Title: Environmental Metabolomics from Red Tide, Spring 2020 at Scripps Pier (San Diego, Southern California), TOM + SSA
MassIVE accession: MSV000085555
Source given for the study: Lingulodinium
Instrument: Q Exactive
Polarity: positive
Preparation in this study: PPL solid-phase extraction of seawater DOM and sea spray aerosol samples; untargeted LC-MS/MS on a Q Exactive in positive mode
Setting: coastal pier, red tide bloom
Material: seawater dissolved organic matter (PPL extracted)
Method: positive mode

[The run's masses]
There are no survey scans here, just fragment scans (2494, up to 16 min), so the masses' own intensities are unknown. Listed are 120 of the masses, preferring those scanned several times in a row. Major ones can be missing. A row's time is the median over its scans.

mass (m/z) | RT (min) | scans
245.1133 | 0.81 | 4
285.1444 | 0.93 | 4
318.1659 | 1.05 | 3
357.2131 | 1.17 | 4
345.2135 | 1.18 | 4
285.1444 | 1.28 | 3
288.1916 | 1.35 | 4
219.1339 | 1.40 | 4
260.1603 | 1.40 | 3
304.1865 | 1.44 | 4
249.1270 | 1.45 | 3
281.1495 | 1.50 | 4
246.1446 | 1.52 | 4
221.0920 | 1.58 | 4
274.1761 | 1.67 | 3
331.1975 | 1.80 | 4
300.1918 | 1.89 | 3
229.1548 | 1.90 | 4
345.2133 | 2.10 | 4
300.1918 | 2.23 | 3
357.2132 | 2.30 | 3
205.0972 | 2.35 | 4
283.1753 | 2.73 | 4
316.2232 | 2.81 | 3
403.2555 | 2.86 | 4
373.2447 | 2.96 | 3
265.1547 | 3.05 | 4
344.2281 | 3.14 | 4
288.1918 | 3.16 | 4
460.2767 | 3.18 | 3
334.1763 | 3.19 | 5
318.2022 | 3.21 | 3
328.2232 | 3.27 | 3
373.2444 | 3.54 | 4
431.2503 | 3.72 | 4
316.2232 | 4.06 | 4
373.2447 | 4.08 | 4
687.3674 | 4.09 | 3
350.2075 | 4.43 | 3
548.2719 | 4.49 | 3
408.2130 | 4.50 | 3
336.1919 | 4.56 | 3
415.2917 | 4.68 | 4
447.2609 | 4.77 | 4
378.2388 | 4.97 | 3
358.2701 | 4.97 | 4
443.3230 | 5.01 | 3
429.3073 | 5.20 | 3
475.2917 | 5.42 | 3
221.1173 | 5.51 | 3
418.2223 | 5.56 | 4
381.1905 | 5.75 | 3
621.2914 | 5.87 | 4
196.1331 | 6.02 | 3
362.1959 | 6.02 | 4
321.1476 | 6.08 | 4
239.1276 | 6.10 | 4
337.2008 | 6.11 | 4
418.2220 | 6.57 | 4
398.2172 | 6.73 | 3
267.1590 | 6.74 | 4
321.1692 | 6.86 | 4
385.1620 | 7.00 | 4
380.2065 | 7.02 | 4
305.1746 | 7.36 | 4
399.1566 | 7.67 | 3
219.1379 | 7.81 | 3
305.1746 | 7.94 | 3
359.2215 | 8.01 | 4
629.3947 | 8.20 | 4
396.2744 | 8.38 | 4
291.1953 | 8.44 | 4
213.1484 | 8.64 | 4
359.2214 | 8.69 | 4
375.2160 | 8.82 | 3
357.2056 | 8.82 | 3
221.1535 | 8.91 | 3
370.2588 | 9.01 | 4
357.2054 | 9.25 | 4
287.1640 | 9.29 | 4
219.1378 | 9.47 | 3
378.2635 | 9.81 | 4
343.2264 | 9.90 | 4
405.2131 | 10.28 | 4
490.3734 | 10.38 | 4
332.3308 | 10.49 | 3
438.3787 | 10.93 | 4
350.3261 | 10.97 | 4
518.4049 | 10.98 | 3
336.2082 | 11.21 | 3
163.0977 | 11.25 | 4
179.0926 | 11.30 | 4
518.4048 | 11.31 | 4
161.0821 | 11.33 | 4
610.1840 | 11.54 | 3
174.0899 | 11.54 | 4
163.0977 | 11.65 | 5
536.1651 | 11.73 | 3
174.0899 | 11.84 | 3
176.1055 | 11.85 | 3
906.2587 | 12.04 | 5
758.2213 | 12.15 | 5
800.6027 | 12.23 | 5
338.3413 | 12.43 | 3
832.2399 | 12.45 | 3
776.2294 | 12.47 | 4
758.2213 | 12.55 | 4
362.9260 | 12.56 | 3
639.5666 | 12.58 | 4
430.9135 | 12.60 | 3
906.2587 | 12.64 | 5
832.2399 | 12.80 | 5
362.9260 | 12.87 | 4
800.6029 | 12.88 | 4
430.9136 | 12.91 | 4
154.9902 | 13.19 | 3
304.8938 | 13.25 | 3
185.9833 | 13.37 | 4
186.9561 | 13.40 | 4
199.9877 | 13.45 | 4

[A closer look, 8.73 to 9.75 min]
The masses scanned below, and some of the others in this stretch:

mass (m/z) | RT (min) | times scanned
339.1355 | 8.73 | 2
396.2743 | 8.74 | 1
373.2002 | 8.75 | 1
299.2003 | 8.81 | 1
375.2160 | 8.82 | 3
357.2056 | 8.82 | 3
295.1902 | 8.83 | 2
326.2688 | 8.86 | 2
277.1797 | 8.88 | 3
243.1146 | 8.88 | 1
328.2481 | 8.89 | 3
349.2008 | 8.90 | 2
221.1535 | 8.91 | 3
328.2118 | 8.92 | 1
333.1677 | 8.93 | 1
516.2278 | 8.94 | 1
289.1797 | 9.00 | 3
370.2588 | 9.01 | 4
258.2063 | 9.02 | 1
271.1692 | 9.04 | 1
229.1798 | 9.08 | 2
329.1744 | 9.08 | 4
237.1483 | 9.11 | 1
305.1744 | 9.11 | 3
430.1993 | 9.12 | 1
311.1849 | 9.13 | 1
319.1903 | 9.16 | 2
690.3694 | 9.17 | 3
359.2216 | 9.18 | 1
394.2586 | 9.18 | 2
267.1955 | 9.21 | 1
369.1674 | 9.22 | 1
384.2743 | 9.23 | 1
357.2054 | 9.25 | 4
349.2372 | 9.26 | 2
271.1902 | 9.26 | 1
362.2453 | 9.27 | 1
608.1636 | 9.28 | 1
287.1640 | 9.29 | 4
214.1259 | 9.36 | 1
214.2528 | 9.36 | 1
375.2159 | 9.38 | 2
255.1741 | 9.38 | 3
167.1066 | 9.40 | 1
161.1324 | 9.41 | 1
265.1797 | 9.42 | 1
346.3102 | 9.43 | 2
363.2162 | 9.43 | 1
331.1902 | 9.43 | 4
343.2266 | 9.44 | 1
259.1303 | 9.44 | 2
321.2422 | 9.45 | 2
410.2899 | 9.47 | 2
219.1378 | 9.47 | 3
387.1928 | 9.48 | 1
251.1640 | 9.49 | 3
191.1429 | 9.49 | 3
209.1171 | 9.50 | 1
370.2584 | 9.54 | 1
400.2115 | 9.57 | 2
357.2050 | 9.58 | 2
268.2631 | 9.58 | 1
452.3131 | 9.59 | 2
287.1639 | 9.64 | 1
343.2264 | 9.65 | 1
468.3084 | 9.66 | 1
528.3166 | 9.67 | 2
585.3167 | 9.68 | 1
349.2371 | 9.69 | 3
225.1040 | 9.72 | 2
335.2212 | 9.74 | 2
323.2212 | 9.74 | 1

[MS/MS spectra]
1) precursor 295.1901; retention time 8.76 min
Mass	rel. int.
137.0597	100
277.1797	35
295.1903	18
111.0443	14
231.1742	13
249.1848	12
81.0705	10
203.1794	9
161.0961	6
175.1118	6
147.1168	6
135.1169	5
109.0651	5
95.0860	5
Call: Composition C17H27O4+; not identified further. Confidence 0.99.
Fragment ions:
- 81.0705: C6H9+
- 95.0860: C7H11+
- 109.0651: C7H9O+
- 111.0443: C6H7O2+
- 135.1169: C10H15+
- 137.0597: C8H9O2+
- 147.1168: C11H15+
- 161.0961: C11H13O+
- 175.1118: C12H15O+
- 203.1794: C15H23+
- 231.1742: C16H23O+
- 249.1848: C16H25O2+
- 277.1797: C17H25O3+
- 295.1903: C17H27O4+ (precursor)

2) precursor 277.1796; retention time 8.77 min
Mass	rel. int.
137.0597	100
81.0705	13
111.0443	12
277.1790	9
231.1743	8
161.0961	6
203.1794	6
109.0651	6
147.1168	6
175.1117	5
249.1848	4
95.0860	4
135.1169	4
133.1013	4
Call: Composition C17H25O3+; not identified further. Confidence 1.00.
Fragment ions:
- 81.0705: C6H9+
- 95.0860: C7H11+
- 109.0651: C7H9O+
- 111.0443: C6H7O2+
- 133.1013: C10H13+
- 135.1169: C10H15+
- 137.0597: C8H9O2+
- 147.1168: C11H15+
- 161.0961: C11H13O+
- 175.1117: C12H15O+
- 203.1794: C15H23+
- 231.1743: C16H23O+
- 249.1848: C16H25O2+
- 277.1790: C17H25O3+ (precursor)

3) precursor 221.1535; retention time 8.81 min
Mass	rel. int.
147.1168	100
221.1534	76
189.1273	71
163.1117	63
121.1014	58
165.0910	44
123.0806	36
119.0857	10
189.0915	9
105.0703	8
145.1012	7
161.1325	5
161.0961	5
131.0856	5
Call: Composition C14H21O2+; not identified further. Confidence 1.00.
Fragment ions:
- 105.0703: C8H9+
- 119.0857: C9H11+
- 121.1014: C9H13+
- 123.0806: C8H11O+
- 131.0856: C10H11+
- 145.1012: C11H13+
- 147.1168: C11H15+
- 161.0961: C11H13O+
- 161.1325: C12H17+
- 163.1117: C11H15O+
- 165.0910: C10H13O2+
- 189.1273: C13H17O+
- 221.1534: C14H21O2+ (precursor)

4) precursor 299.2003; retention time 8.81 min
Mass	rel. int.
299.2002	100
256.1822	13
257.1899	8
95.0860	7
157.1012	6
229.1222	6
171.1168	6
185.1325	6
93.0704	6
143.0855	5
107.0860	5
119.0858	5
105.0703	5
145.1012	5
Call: Composition C20H27O2+; not identified further. Confidence 1.00.
Fragment ions:
- 93.0704: C7H9+
- 95.0860: C7H11+
- 105.0703: C8H9+
- 107.0860: C8H11+
- 119.0858: C9H11+
- 143.0855: C11H11+
- 145.1012: C11H13+
- 157.1012: C12H13+
- 171.1168: C13H15+
- 185.1325: C14H17+
- 229.1222: C15H17O2+
- 256.1822: C18H24O+•
- 257.1899: C18H25O+
- 299.2002: C20H27O2+ (precursor)

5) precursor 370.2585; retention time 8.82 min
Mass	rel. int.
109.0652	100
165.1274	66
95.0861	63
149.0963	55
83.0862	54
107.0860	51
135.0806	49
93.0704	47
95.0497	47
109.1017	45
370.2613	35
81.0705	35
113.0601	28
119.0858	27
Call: Composition C20H36NO5+; not identified further. Confidence 1.00.
Fragment ions:
- 81.0705: C6H9+
- 83.0862: C6H11+
- 93.0704: C7H9+
- 95.0497: C6H7O+
- 95.0861: C7H11+
- 107.0860: C8H11+
- 109.0652: C7H9O+
- 109.1017: C8H13+
- 113.0601: C6H9O2+
- 119.0858: C9H11+
- 135.0806: C9H11O+
- 149.0963: C10H13O+
- 165.1274: C11H17O+
- 370.2613: C20H36NO5+ (precursor)

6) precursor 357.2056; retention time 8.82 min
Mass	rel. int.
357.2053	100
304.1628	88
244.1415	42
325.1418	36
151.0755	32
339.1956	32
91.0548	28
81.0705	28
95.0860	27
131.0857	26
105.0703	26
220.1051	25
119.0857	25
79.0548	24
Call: Best ion formula, uncertain: C22H29O4+. Confidence 0.79.
Fragment ions:
- 79.0548: C6H7+
- 81.0705: C6H9+
- 91.0548: C7H7+
- 95.0860: C7H11+
- 105.0703: C8H9+
- 119.0857: C9H11+
- 131.0857: C10H11+
- 151.0755: C9H11O2+
- 339.1956: C22H27O3+
- 357.2053: C22H29O4+ (precursor)

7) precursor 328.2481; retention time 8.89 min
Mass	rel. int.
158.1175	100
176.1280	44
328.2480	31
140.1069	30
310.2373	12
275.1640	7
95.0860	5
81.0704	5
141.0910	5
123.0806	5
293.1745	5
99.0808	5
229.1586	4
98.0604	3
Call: [M+H]+ of C18H33NO4; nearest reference CC(C)CC1NC(=O)CCCCCCCC(C)OC(=O)CC1O, or a close isomer.
Fragment ions:
- 123.0806: C8H11O+
- 140.1069: C8H14NO+
- 158.1175: C8H16NO2+
- 176.1280: C8H18NO3+
- 310.2373: C18H32NO3+
- 328.2480: C18H34NO4+ (precursor)

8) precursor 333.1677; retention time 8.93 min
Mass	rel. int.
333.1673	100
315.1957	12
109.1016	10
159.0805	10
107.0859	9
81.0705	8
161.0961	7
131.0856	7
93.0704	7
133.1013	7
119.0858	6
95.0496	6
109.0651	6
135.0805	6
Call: Best ion formula, uncertain: C17H26NaO5+. This ion alone may not settle the call. Confidence 0.61.
Fragment ions:
- 81.0705: C6H9+
- 93.0704: C7H9+
- 95.0496: C6H7O+
- 107.0859: C8H11+
- 109.0651: C7H9O+
- 109.1016: C8H13+
- 119.0858: C9H11+
- 131.0856: C10H11+
- 133.1013: C10H13+
- 135.0805: C9H11O+
- 159.0805: C11H11O+
- 161.0961: C11H13O+
- 333.1673: C17H26NaO5+ (precursor)

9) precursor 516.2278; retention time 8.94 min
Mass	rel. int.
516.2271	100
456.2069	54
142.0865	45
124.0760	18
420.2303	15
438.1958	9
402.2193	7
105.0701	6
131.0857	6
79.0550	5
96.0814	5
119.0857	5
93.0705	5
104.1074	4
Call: Mass differences fit C2H4O2 to 456.2069. Ranked ion formulas (unconfirmed): C24H40NO7P2+ 0.65. If right, neutral C24H39NO7P2, [M+H]+. Under C24H40NO7P2+: assigned product ions: 456.2069 C22H36NO5P2+, 438.1958 C22H34NO4P2+, 420.2303 C23H35NO4P+, 402.2193 C23H33NO3P+, 142.0865 C7H12NO2+, 131.0857 C10H11+, 124.0760 C7H10NO+, 119.0857 C9H11+, 105.0701 C8H9+, 104.1074 C5H14NO+, 96.0814 C6H10N+, 93.0705 C7H9+, 79.0550 C6H7+.

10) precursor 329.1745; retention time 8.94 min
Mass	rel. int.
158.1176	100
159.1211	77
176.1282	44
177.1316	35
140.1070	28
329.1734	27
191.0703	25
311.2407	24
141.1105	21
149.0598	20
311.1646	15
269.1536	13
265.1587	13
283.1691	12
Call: Composition C20H25O4+; not identified further. This scan alone may not settle the call. Much of the strong signal is not assigned to this ion.

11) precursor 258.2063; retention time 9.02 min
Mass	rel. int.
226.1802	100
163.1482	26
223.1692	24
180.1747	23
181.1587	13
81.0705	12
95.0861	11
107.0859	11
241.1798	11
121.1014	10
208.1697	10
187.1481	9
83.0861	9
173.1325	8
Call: Composition C14H28NO3+; not identified further. Confidence 1.00.
Fragment ions:
- 81.0705: C6H9+
- 83.0861: C6H11+
- 95.0861: C7H11+
- 107.0859: C8H11+
- 121.1014: C9H13+
- 163.1482: C12H19+
- 173.1325: C13H17+
- 180.1747: C12H22N+
- 181.1587: C12H21O+
- 187.1481: C14H19+
- 208.1697: C13H22NO+
- 223.1692: C14H23O2+
- 226.1802: C13H24NO2+
- 241.1798: C14H25O3+

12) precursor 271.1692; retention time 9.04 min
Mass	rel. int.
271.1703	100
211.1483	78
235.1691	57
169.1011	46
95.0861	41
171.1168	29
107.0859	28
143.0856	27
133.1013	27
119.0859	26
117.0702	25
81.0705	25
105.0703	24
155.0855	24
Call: Composition C18H23O2+; not identified further. Confidence 1.00.
Fragment ions:
- 81.0705: C6H9+
- 95.0861: C7H11+
- 105.0703: C8H9+
- 107.0859: C8H11+
- 117.0702: C9H9+
- 119.0859: C9H11+
- 133.1013: C10H13+
- 143.0856: C11H11+
- 155.0855: C12H11+
- 169.1011: C13H13+
- 171.1168: C13H15+
- 211.1483: C16H19+
- 271.1703: C18H23O2+ (precursor)

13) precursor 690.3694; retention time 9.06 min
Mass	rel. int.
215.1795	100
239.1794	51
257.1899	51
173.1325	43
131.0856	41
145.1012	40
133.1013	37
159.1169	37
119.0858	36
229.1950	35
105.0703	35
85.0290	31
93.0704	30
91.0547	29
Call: Best ion formula, uncertain: C33H56NO14+.
Fragment ions:
- 85.0290: C4H5O2+
- 91.0547: C7H7+
- 93.0704: C7H9+
- 105.0703: C8H9+
- 119.0858: C9H11+
- 131.0856: C10H11+
- 133.1013: C10H13+
- 145.1012: C11H13+
- 159.1169: C12H15+
- 173.1325: C13H17+
- 215.1795: C16H23+
- 229.1950: C17H25+
- 239.1794: C18H23+
- 257.1899: C18H25O+

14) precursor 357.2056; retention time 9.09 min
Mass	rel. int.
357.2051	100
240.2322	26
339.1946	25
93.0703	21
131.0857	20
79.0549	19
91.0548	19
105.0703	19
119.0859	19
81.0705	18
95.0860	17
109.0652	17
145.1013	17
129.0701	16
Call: Composition C22H29O4+; not identified further. This scan alone may not settle the call. Confidence 0.96.
Fragment ions:
- 79.0549: C6H7+
- 81.0705: C6H9+
- 91.0548: C7H7+
- 93.0703: C7H9+
- 95.0860: C7H11+
- 105.0703: C8H9+
- 109.0652: C7H9O+
- 119.0859: C9H11+
- 129.0701: C10H9+
- 131.0857: C10H11+
- 145.1013: C11H13+
- 339.1946: C22H27O3+
- 357.2051: C22H29O4+ (precursor)

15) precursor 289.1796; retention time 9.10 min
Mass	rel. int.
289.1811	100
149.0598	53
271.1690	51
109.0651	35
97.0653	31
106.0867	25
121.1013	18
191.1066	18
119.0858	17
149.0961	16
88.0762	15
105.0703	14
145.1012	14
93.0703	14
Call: Composition C18H25O3+; not identified further. Confidence 0.99.
Fragment ions:
- 93.0703: C7H9+
- 97.0653: C6H9O+
- 105.0703: C8H9+
- 109.0651: C7H9O+
- 119.0858: C9H11+
- 121.1013: C9H13+
- 145.1012: C11H13+
- 149.0598: C9H9O2+
- 149.0961: C10H13O+
- 191.1066: C12H15O2+
- 271.1690: C18H23O2+
- 289.1811: C18H25O3+ (precursor)

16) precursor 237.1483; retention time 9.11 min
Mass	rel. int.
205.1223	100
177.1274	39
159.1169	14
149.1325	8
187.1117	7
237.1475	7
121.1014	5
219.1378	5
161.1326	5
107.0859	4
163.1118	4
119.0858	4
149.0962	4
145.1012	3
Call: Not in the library, but it fragments like Methyl jasmonate (CCC=CCC1C(=O)CCC1CC(=O)OC) offset by +12.0000 = +C. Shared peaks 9, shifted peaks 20. Likely C14H20O3, observed as [M+H]+. Treat the relationship as a lead only.
Fragment ions:
- 107.0859: C8H11+
- 119.0858: C9H11+
- 121.1014: C9H13+
- 145.1012: C11H13+
- 149.0962: C10H13O+
- 149.1325: C11H17+
- 159.1169: C12H15+
- 161.1326: C12H17+
- 163.1118: C11H15O+
- 177.1274: C12H17O+
- 187.1117: C13H15O+
- 205.1223: C13H17O2+
- 219.1378: C14H19O2+
- 237.1475: C14H21O3+ (precursor)

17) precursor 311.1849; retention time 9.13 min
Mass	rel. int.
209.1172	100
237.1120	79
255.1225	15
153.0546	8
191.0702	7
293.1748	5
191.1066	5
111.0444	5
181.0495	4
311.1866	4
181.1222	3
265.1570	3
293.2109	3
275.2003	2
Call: Best ion formula, uncertain: C17H27O5+. Confidence 0.89.
Fragment ions:
- 111.0444: C6H7O2+
- 153.0546: C8H9O3+
- 181.0495: C9H9O4+
- 191.1066: C12H15O2+
- 209.1172: C12H17O3+
- 237.1120: C13H17O4+
- 255.1225: C13H19O5+
- 293.1748: C17H25O4+
- 311.1866: C17H27O5+ (precursor)

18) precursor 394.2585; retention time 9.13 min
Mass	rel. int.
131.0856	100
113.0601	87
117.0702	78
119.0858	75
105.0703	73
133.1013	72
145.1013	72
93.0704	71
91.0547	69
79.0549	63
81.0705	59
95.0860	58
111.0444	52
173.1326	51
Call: C22H36NO5+; most likely C22H32O5 as [M+NH4]+. No structure assigned. Confidence 0.97.
Fragment ions:
- 79.0549: C6H7+
- 81.0705: C6H9+
- 91.0547: C7H7+
- 93.0704: C7H9+
- 95.0860: C7H11+
- 105.0703: C8H9+
- 111.0444: C6H7O2+
- 113.0601: C6H9O2+
- 117.0702: C9H9+
- 119.0858: C9H11+
- 131.0856: C10H11+
- 133.1013: C10H13+
- 145.1013: C11H13+
- 173.1326: C13H17+

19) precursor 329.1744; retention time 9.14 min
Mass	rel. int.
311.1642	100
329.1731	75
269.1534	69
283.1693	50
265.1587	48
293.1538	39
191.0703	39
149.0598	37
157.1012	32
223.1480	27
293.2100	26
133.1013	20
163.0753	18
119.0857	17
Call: Composition C20H25O4+; not identified further. Confidence 1.00.
Fragment ions:
- 119.0857: C9H11+
- 133.1013: C10H13+
- 149.0598: C9H9O2+
- 157.1012: C12H13+
- 163.0753: C10H11O2+
- 191.0703: C11H11O3+
- 223.1480: C17H19+
- 265.1587: C19H21O+
- 269.1534: C18H21O2+
- 283.1693: C19H23O2+
- 293.1538: C20H21O2+
- 311.1642: C20H23O3+
- 329.1731: C20H25O4+ (precursor)

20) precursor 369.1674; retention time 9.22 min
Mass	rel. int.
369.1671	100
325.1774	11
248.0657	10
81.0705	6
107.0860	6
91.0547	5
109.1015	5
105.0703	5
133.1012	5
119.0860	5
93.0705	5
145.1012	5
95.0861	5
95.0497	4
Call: C20H26NaO5+; most likely C20H26O5 as [M+Na]+. No structure assigned. This scan alone may not settle the call. Confidence 0.86.
Fragment ions:
- 81.0705: C6H9+
- 91.0547: C7H7+
- 93.0705: C7H9+
- 95.0497: C6H7O+
- 95.0861: C7H11+
- 105.0703: C8H9+
- 107.0860: C8H11+
- 109.1015: C8H13+
- 119.0860: C9H11+
- 133.1012: C10H13+
- 145.1012: C11H13+
- 248.0657: C11H13NaO5+•
- 325.1774: C19H26NaO3+
- 369.1671: C20H26NaO5+ (precursor)

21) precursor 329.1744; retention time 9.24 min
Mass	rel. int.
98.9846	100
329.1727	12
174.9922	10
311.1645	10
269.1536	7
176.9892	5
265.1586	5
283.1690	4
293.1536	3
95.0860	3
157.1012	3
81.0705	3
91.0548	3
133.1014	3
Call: Composition C20H25O4+; not identified further. This scan alone may not settle the call. Much of the strong signal is not assigned to this ion.

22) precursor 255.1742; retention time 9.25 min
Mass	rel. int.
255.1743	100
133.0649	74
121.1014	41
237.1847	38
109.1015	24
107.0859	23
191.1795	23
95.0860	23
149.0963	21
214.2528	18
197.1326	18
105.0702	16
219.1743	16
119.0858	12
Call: Best ion formula, uncertain: C18H23O+. Confidence 0.89.
Fragment ions:
- 95.0860: C7H11+
- 105.0702: C8H9+
- 107.0859: C8H11+
- 109.1015: C8H13+
- 119.0858: C9H11+
- 121.1014: C9H13+
- 133.0649: C9H9O+
- 149.0963: C10H13O+
- 197.1326: C15H17+
- 255.1743: C18H23O+ (precursor)

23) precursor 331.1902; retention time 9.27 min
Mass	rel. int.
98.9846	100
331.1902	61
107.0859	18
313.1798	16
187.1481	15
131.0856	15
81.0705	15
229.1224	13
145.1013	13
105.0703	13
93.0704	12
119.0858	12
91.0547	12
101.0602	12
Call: Composition C20H27O4+; not identified further. Confidence 0.99.
Fragment ions:
- 81.0705: C6H9+
- 91.0547: C7H7+
- 93.0704: C7H9+
- 101.0602: C5H9O2+
- 105.0703: C8H9+
- 107.0859: C8H11+
- 119.0858: C9H11+
- 131.0856: C10H11+
- 145.1013: C11H13+
- 187.1481: C14H19+
- 229.1224: C15H17O2+
- 313.1798: C20H25O3+
- 331.1902: C20H27O4+ (precursor)

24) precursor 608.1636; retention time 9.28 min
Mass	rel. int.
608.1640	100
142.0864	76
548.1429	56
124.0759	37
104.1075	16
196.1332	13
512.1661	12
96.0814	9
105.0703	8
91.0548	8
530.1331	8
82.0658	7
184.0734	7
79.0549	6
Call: Mass differences fit C2H4O2 to 548.1429. Low-mass fragments fit 142.0864 C7H12NO2+, 124.0759 C7H10NO+, 105.0703 C8H9+, 104.1075 C5H14NO+, 96.0814 C6H10N+, 91.0548 C7H7+, 82.0658 C5H8N+. Often a marker: 104.1075 (choline); isomers are possible.

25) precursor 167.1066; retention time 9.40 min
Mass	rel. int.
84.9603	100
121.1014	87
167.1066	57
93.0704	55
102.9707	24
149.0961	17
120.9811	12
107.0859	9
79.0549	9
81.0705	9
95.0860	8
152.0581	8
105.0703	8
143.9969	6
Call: C10H15O2+; most likely C10H14O2 as [M+H]+. No structure assigned. Confidence 0.73.
Ranked candidates for C10H14O2 [M+H]+:
- 0.20 Perillic acid, C=C(C)C1CC=C(C(=O)O)CC1
- 0.06 myrtenic acid, CC1(C)C2CC=C(C(=O)O)C1C2
- 0.74 something else
Fragment ions:
- 79.0549: C6H7+
- 81.0705: C6H9+
- 93.0704: C7H9+
- 95.0860: C7H11+
- 105.0703: C8H9+
- 107.0859: C8H11+
- 121.1014: C9H13+
- 149.0961: C10H13O+
- 167.1066: C10H15O2+ (precursor)

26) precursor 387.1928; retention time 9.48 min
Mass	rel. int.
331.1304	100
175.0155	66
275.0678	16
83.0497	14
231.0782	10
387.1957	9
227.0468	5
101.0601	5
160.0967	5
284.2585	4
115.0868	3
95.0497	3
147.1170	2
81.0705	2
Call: Best ion formula, uncertain: C21H27N2O5+. This scan alone may not settle the call. Confidence 0.70.
Fragment ions:
- 83.0497: C5H7O+
- 101.0601: C5H9O2+
- 160.0967: C7H14NO3+
- 331.1304: C17H19N2O5+
- 387.1957: C21H27N2O5+ (precursor)

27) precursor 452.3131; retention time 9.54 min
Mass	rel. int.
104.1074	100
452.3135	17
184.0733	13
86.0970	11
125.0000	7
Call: A weak lead: LPC O-14:1, C22H46NO6P, [M+H]+. Confidence 0.52.
Fragment ions:
- 86.0970: C5H12N+
- 104.1074: C5H14NO+
- 125.0000: C2H6O4P+
- 184.0733: C5H15NO4P+
- 452.3135: C22H47NO6P+ (precursor)

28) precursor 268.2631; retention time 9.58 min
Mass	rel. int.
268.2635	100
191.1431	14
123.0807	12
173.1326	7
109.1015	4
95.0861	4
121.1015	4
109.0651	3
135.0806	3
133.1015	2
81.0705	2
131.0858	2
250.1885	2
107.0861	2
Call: Best ion formula, uncertain: C17H34NO+. May be an in-source fragment. Confidence 0.87.
Fragment ions:
- 81.0705: C6H9+
- 95.0861: C7H11+
- 107.0861: C8H11+
- 109.0651: C7H9O+
- 109.1015: C8H13+
- 121.1015: C9H13+
- 123.0807: C8H11O+
- 133.1015: C10H13+
- 268.2635: C17H34NO+ (precursor)

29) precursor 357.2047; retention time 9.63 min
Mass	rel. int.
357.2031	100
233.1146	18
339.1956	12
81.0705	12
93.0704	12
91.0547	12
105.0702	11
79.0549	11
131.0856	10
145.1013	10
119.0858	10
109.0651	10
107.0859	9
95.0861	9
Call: Best ion formula, uncertain: C20H30NaO4+. This ion alone may not settle the call. Confidence 0.76.
Fragment ions:
- 79.0549: C6H7+
- 81.0705: C6H9+
- 91.0547: C7H7+
- 93.0704: C7H9+
- 95.0861: C7H11+
- 105.0702: C8H9+
- 107.0859: C8H11+
- 109.0651: C7H9O+
- 119.0858: C9H11+
- 131.0856: C10H11+
- 145.1013: C11H13+
- 233.1146: C12H18NaO3+
- 357.2031: C20H30NaO4+ (precursor)

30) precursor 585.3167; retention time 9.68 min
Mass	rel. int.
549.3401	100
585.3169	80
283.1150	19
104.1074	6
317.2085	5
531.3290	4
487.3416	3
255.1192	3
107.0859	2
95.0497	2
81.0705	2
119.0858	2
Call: Mass differences fit HCl to 549.3401. Low-mass fragments fit 104.1074 C5H14NO+.

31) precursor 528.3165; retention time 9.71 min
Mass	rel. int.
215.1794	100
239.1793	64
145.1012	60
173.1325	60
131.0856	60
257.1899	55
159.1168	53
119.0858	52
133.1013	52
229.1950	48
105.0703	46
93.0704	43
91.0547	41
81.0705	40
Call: Best ion formula, uncertain: C27H46NO9+. Confidence 0.60.
Fragment ions:
- 81.0705: C6H9+
- 91.0547: C7H7+
- 93.0704: C7H9+
- 105.0703: C8H9+
- 119.0858: C9H11+
- 131.0856: C10H11+
- 133.1013: C10H13+
- 145.1012: C11H13+
- 159.1168: C12H15+
- 173.1325: C13H17+
- 215.1794: C16H23+
- 229.1950: C17H25+
- 239.1793: C18H23+
- 257.1899: C18H25O+

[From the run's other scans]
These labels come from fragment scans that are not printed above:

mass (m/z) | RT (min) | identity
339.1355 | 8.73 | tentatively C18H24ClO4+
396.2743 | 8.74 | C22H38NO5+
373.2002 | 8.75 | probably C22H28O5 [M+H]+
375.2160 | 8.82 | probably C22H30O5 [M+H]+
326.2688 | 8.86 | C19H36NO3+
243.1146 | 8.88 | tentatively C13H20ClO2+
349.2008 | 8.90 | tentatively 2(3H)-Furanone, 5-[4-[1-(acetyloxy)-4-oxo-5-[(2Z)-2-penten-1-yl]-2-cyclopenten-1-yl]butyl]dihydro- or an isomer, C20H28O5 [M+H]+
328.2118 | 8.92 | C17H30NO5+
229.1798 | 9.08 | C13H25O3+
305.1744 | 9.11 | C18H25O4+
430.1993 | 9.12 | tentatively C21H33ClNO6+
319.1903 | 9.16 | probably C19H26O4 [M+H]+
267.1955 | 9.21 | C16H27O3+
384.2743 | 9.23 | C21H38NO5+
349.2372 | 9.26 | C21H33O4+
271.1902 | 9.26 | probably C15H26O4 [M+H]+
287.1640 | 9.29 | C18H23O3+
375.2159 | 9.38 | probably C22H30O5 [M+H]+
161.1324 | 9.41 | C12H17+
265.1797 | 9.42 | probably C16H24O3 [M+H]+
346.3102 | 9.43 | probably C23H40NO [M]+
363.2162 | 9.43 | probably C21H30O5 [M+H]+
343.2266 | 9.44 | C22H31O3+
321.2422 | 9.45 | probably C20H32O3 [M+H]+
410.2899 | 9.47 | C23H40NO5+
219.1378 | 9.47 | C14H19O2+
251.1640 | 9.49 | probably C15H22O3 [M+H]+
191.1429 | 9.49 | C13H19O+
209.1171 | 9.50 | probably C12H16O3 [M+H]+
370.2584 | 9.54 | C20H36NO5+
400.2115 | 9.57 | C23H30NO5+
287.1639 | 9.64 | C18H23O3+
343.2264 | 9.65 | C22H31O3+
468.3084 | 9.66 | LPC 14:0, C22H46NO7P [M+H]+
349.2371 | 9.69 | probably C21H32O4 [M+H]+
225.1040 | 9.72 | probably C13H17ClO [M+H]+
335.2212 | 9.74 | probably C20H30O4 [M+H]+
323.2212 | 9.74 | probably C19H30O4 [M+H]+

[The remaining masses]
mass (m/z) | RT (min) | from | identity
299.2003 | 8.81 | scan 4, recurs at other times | C20H27O2+ (perhaps background, or a peak's tail)
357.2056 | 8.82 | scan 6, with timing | probably [M+H-H2O]+ of the molecule that gives 375.2160 (C22H30O5)
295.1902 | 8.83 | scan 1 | C17H27O4+
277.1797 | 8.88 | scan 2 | C17H25O3+
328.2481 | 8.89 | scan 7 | tentatively CC(C)CC1NC(=O)CCCCCCCC(C)OC(=O)CC1O or an isomer, C18H33NO4 [M+H]+
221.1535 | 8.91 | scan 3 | C14H21O2+
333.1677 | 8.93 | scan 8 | tentatively C17H26NaO5+
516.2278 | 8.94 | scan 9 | unknown
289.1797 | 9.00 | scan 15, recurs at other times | C18H25O3+ (perhaps background, or a peak's tail)
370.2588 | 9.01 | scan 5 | C20H36NO5+
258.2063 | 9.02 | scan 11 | C14H28NO3+
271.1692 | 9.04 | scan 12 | C18H23O2+
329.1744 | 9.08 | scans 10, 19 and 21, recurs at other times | probably C20H25O4+ (the spectrum may be mixed) (perhaps background, or a peak's tail)
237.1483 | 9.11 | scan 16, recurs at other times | probably C14H20O3 [M+H]+ (perhaps background, or a peak's tail)
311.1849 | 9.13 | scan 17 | tentatively C17H27O5+
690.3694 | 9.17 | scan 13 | tentatively C33H56NO14+
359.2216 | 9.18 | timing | probably [M+H-H2O]+ of the molecule that gives 394.2586 (C22H32O5)
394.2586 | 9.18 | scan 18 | probably C22H32O5 [M+NH4]+
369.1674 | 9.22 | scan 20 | probably C20H26O5 [M+Na]+
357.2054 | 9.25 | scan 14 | probably C22H29O4+
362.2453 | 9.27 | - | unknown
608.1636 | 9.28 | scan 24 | unknown
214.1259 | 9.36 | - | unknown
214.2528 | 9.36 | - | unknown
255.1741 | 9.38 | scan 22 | tentatively C18H23O+
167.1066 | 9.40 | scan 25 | probably C10H14O2 [M+H]+
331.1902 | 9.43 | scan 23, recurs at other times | C20H27O4+ (perhaps background, or a peak's tail)
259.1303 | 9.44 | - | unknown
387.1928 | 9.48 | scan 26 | tentatively C21H27N2O5+
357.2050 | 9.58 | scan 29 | tentatively C20H30NaO4+
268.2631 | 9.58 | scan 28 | tentatively C17H34NO+
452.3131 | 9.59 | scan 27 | tentatively LPC O-14:1, C22H46NO6P [M+H]+
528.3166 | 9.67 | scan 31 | tentatively C27H46NO9+
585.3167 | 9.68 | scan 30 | unknown

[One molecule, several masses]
- At 8.82 min, 2 masses probably come from one molecule, C22H30O5: 375.2160 [M+H]+ and 357.2056 [M+H-H2O]+.
- At 9.18 min, 2 masses probably come from one molecule, C22H32O5: 394.2586 [M+NH4]+ and 359.2216 [M+H-H2O]+.